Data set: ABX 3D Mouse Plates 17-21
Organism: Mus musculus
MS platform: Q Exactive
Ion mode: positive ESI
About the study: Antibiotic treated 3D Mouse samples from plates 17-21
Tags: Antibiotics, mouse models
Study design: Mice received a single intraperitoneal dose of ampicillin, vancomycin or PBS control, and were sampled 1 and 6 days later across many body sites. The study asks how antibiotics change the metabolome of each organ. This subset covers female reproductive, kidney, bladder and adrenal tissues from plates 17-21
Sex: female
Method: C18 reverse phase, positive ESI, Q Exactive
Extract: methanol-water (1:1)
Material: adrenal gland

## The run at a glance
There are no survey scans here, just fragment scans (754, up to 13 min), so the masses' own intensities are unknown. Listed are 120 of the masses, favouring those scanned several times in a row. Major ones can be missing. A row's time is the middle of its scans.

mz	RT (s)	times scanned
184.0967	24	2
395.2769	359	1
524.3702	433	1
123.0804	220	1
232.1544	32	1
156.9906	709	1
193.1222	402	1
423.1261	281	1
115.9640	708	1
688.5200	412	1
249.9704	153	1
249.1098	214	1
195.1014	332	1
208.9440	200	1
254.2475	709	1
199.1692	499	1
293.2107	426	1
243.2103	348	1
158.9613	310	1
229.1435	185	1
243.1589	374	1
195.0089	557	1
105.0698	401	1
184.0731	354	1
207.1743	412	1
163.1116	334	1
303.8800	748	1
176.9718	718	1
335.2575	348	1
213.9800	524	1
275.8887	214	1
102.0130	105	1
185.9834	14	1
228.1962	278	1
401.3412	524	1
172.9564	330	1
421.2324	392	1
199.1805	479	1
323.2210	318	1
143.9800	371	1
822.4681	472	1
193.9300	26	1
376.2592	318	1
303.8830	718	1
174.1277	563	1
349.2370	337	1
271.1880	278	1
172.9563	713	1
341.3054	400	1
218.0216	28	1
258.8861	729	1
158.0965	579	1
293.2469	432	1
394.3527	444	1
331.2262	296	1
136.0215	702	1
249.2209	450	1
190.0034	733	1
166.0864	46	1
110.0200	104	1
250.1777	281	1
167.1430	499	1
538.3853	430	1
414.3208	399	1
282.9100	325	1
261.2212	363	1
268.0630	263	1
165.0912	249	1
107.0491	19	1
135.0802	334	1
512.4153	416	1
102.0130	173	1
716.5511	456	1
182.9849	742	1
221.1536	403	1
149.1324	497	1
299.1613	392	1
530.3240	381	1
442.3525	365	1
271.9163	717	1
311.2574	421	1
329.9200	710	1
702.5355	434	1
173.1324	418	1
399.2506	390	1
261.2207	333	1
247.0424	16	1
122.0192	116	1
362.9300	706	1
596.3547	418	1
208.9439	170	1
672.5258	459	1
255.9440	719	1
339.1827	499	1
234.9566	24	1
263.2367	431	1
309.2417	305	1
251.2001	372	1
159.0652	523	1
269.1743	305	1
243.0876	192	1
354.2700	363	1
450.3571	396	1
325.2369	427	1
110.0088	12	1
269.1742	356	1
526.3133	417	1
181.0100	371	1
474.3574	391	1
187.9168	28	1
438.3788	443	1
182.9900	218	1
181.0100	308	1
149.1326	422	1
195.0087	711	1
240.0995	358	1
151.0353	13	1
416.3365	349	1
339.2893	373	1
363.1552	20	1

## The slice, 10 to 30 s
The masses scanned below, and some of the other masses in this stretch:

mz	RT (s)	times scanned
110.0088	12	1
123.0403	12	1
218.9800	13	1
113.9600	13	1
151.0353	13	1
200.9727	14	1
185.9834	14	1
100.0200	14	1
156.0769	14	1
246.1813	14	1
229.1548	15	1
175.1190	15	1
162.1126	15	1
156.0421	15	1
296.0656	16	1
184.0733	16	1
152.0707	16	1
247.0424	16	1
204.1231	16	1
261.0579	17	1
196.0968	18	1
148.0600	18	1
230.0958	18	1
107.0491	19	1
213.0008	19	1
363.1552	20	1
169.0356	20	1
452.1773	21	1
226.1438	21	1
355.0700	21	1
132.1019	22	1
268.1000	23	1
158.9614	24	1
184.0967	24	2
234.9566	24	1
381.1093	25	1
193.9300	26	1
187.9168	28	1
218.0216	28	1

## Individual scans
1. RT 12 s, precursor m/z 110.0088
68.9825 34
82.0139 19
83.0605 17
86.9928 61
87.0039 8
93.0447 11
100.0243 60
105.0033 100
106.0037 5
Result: Probably not a sample metabolite as such: magnesium adduct ion, MgC3H4NO2+. Estimated probability 0.96.

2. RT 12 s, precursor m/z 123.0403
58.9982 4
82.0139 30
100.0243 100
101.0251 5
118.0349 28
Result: Probably not a sample metabolite as such: magnesium adduct ion, MgC4H7N2O+. Estimated probability 0.89.

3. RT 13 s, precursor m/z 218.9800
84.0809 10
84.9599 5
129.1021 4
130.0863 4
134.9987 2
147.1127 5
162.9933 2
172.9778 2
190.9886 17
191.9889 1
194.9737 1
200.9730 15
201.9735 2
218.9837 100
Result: No annotation.

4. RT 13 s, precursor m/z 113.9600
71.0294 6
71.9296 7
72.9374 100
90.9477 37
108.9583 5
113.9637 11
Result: Reads as inorganic or metal-containing ion. Estimated probability 0.80.

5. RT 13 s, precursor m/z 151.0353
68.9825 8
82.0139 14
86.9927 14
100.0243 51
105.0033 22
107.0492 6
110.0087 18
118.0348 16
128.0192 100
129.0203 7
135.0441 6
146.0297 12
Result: Probably not a sample metabolite as such: magnesium adduct ion, MgC5H7N2O2+. Estimated probability 0.79.

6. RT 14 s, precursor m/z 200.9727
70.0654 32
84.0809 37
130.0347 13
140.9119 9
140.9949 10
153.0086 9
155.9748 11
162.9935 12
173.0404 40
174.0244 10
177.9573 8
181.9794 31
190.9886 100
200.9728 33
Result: Best ion formula, uncertain: C7H2N2NaO2S+. Another ion of the same compound would help confirm this. Much of the strong signal is not assigned to this ion.

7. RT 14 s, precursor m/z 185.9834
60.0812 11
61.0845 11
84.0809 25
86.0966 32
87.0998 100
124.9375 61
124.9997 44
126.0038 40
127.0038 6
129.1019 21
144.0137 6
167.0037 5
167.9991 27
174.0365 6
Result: Reads as inorganic or metal-containing ion. A better scan would help confirm this. Estimated probability 0.78.

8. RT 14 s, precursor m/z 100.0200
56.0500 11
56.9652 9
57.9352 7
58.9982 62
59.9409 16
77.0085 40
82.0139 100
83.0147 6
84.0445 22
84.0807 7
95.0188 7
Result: No annotation.

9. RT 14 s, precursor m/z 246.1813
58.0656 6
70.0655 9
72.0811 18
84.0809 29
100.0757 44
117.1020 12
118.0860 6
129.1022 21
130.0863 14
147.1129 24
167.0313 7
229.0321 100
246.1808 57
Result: The ion is C11H24N3O3+. Estimated probability 0.99.
Annotated peaks: 246.1808 = C11H24N3O3+ (precursor); 147.1129 = C6H15N2O2+ (loss of C5H9NO); 130.0863 = C6H12NO2+; 129.1022 = C6H13N2O+; 118.0860 = C5H12NO2+; 117.1020 = C5H13N2O+; 100.0757 = C5H10NO+; 84.0809 = C5H10N+; 72.0811 = C4H10N+; 70.0655 = C4H8N+; 58.0656 = C3H8N+

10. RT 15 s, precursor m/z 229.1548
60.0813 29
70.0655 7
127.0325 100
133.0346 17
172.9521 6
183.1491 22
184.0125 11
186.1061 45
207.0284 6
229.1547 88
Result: The ion is C11H21N2O3+. A better scan would help confirm this. Much of the strong signal is not assigned to this ion.

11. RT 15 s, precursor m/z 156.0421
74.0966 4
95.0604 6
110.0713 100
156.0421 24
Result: Reads as inorganic or metal-containing ion. A better scan would help confirm this. Estimated probability 0.78.

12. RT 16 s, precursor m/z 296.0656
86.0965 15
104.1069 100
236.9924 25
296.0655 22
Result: Likely Glycero-3-phosphocholine, C[N+](C)(C)CCOP(=O)([O-])OCC(O)CO (C8H20NO6P, [M+K]+). Estimated probability 0.87.
Annotated peaks: 296.0655 = C8H20KNO6P+ (precursor); 236.9924 = C5H11KO6P+ (loss of C3H9N); 104.1069 = C5H14NO+ choline; 86.0965 = C5H12N+
Structure candidates for C8H20NO6P [M+K]+, most likely first: Glycero-3-phosphocholine, C[N+](C)(C)CCOP(=O)([O-])OCC(O)CO, p=0.87; not listed, p=0.13

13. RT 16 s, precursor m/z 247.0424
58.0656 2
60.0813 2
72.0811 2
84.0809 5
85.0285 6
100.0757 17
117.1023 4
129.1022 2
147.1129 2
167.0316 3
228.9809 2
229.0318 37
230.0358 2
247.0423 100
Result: Neutral losses: H2O to 229.0318. Fragments with one fitting formula: 85.0285 C4H5O2+. Possible markers: 85.0285 (the acylcarnitine marker). Ranked ion formulas (unconfirmed): C5H15N2O5S2+ 0.20.

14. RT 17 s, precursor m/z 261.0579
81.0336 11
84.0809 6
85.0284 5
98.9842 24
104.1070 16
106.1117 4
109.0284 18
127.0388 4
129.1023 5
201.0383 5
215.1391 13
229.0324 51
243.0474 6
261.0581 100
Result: Neutral losses: H2O to 243.0474, CH4O to 229.0324. Fragments with one fitting formula: 109.0284 C6H5O2+, 85.0284 C4H5O2+, 81.0336 C5H5O+.

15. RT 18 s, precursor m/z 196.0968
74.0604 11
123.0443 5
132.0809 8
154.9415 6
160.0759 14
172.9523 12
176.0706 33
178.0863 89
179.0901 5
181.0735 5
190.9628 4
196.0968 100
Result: Tentatively N-methyl-4,6,7-trihydroxy-1,2,3,4-tetrahydroisoquinoline, CN1Cc2cc(O)c(O)cc2C(O)C1 (C10H13NO3, [M+H]+). Estimated probability 0.55.
Annotated peaks: 196.0968 = C10H14NO3+ (precursor); 178.0863 = C10H12NO2+ (loss of H2O); 160.0759 = C10H10NO+ (loss of 2 H2O); 132.0809 = C9H10N+ (loss of CH2O2 + H2O); 123.0443 = C7H7O2+ (loss of C3H7NO); 74.0604 = C3H8NO+
Structure candidates for C10H13NO3 [M+H]+, most likely first: N-methyl-4,6,7-trihydroxy-1,2,3,4-tetrahydroisoquinoline, CN1Cc2cc(O)c(O)cc2C(O)C1, p=0.55; 2-methyl-3,4-dihydro-1H-isoquinoline-4,7,8-triol, CN1Cc2c(ccc(O)c2O)C(O)C1, p=0.09; CN1Cc2cc(O)c(O)cc2CC1O (in silico), p=0.03; not listed, p=0.33

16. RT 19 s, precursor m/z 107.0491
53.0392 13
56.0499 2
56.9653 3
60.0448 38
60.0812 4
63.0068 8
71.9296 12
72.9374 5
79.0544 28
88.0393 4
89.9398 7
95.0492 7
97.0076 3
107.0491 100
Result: The ion is C7H7O+. Possibly formed in the source.

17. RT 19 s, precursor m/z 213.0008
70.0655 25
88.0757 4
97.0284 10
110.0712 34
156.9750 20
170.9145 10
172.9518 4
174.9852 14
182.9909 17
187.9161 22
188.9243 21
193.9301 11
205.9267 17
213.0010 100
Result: Neutral losses: CH2O to 182.9909.

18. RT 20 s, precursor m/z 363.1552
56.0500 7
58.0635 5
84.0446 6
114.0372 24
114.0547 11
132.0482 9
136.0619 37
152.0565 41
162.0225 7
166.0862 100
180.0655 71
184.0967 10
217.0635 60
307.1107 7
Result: Fragments with one fitting formula: 136.0619 C5H6N5+, 114.0547 C5H8NO2+, 84.0446 C4H6NO+, 56.0500 C3H6N+. Possible markers: 136.0619 (protonated adenine).

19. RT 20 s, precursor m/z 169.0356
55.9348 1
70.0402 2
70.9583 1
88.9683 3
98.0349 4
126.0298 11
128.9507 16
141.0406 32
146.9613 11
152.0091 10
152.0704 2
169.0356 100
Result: Likely Uric acid, O=c1[nH]c(=O)c2[nH]c(O)nc2[nH]1 (C5H4N4O3, [M+H]+). Estimated probability 0.88.
Annotated peaks: 169.0356 = C5H5N4O3+ (precursor); 141.0406 = C4H5N4O2+ (loss of CO); 126.0298 = C4H4N3O2+ (loss of HNCO); 98.0349 = C3H4N3O+ (loss of C2HNO2)
Structure candidates for C5H4N4O3 [M+H]+, most likely first: Uric acid, O=c1[nH]c(=O)c2[nH]c(O)nc2[nH]1, p=0.88; 2,4-dihydro-1H-pyrazolo[4,3-d]pyrimidine-3,5,7-trione, O=c1[nH]c(=O)c2[nH][nH]c(=O)c2[nH]1, p=0.03; not listed, p=0.09

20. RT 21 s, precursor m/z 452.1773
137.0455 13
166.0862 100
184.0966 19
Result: Fragments with one fitting formula: 137.0455 C5H5N4O+. Ranked ion formulas (unconfirmed): C19H26N5O8+ 0.25.

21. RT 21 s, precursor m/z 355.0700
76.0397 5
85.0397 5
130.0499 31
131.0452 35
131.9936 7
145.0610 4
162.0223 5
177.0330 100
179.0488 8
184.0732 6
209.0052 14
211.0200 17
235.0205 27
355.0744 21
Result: Fragments with one fitting formula: 130.0499 C5H8NO3+, 76.0397 C2H6NO2+.

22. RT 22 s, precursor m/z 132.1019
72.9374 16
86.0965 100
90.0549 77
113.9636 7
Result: C6H14NO2+; most likely C6H13NO2 as [M+H]+. No structure assigned. A better scan would help confirm this. Estimated probability 0.92.
Annotated peaks: 90.0549 = C3H8NO2+ (loss of C3H6); 86.0965 = C5H12N+ (loss of CH2O2)
Structure candidates for C6H13NO2 [M+H]+, most likely first: 2-(propan-2-ylamino)propanoic acid, CC(C)NC(C)C(=O)O, p=0.23; Leucine, CC(C)CC(N)C(=O)O, p=0.07; not listed, p=0.70

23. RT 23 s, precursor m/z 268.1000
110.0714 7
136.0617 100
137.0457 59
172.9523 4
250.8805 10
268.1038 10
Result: Fragments with one fitting formula: 110.0714 C5H8N3+.

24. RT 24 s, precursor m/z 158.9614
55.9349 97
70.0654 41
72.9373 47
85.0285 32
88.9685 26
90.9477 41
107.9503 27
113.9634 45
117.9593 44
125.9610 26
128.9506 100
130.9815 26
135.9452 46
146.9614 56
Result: Reads as salt cluster ion. Estimated probability 0.80.

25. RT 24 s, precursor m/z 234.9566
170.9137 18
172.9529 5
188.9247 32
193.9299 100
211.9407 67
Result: Reads as inorganic or metal-containing ion. Estimated probability 0.80.

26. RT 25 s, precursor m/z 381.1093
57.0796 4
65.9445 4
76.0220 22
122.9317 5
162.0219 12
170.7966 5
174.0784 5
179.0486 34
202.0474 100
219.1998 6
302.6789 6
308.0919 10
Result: Ranked ion formulas (unconfirmed): C15H22N2NaO6S+ 0.12.

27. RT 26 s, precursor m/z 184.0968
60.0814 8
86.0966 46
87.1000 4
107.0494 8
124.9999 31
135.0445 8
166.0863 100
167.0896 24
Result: Likely Epinephrine, CNCC(O)c1ccc(O)c(O)c1 (C9H13NO3, [M+H]+). Estimated probability 0.85.
Annotated peaks: 166.0863 = C9H12NO2+ (loss of H2O); 135.0445 = C8H7O2+; 107.0494 = C7H7O+ (loss of C2H7NO2); 86.0966 = C5H12N+ (loss of C4H2O3); 60.0814 = C3H10N+
Structure candidates for C9H13NO3 [M+H]+, most likely first: Epinephrine, CNCC(O)c1ccc(O)c(O)c1, p=0.85; not listed, p=0.15

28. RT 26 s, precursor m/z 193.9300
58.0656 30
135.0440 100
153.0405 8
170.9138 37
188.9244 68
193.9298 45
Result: Reads as inorganic or metal-containing ion. A better scan would help confirm this. Estimated probability 0.78.

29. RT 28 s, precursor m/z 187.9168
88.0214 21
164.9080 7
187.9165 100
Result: Reads as inorganic or metal-containing ion. A better scan would help confirm this. Estimated probability 0.78.

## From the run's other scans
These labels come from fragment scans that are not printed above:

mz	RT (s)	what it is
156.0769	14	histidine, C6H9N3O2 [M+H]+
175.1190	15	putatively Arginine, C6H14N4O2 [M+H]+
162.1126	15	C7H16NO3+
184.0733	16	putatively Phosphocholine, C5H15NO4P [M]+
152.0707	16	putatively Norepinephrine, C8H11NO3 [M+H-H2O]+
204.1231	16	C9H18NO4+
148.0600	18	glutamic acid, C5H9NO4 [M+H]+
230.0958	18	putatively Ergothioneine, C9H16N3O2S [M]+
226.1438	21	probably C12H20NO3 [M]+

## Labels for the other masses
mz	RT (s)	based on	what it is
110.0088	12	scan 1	probably a magnesium adduct ion
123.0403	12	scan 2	probably a magnesium adduct ion
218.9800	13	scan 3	unlabelled
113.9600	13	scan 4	probably an inorganic or metal-containing ion
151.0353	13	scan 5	probably a magnesium adduct ion
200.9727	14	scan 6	tentatively C7H2N2NaO2S+ (the spectrum may be mixed)
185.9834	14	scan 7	probably an inorganic or metal-containing ion
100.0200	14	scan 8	unlabelled
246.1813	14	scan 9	C11H24N3O3+
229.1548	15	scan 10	probably C11H21N2O3+ (the spectrum may be mixed)
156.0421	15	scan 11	probably an inorganic or metal-containing ion
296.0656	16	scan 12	likely Glycero-3-phosphocholine, C8H20NO6P [M+K]+
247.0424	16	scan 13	unlabelled
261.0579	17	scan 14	unlabelled
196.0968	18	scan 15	tentatively N-methyl-4,6,7-trihydroxy-1,2,3,4-tetrahydroisoquinoline, C10H13NO3 [M+H]+
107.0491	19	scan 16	probably C7H7O+
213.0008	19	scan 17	unlabelled
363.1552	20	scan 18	unlabelled
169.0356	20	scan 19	likely Uric acid, C5H4N4O3 [M+H]+
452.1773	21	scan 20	unlabelled
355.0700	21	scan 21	unlabelled
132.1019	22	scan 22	probably C6H13NO2 [M+H]+
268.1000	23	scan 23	unlabelled
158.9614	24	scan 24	probably a salt cluster ion
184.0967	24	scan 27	likely Epinephrine, C9H13NO3 [M+H]+
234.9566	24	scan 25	probably an inorganic or metal-containing ion
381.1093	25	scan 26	unlabelled
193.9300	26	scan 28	probably an inorganic or metal-containing ion
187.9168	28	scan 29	probably an inorganic or metal-containing ion
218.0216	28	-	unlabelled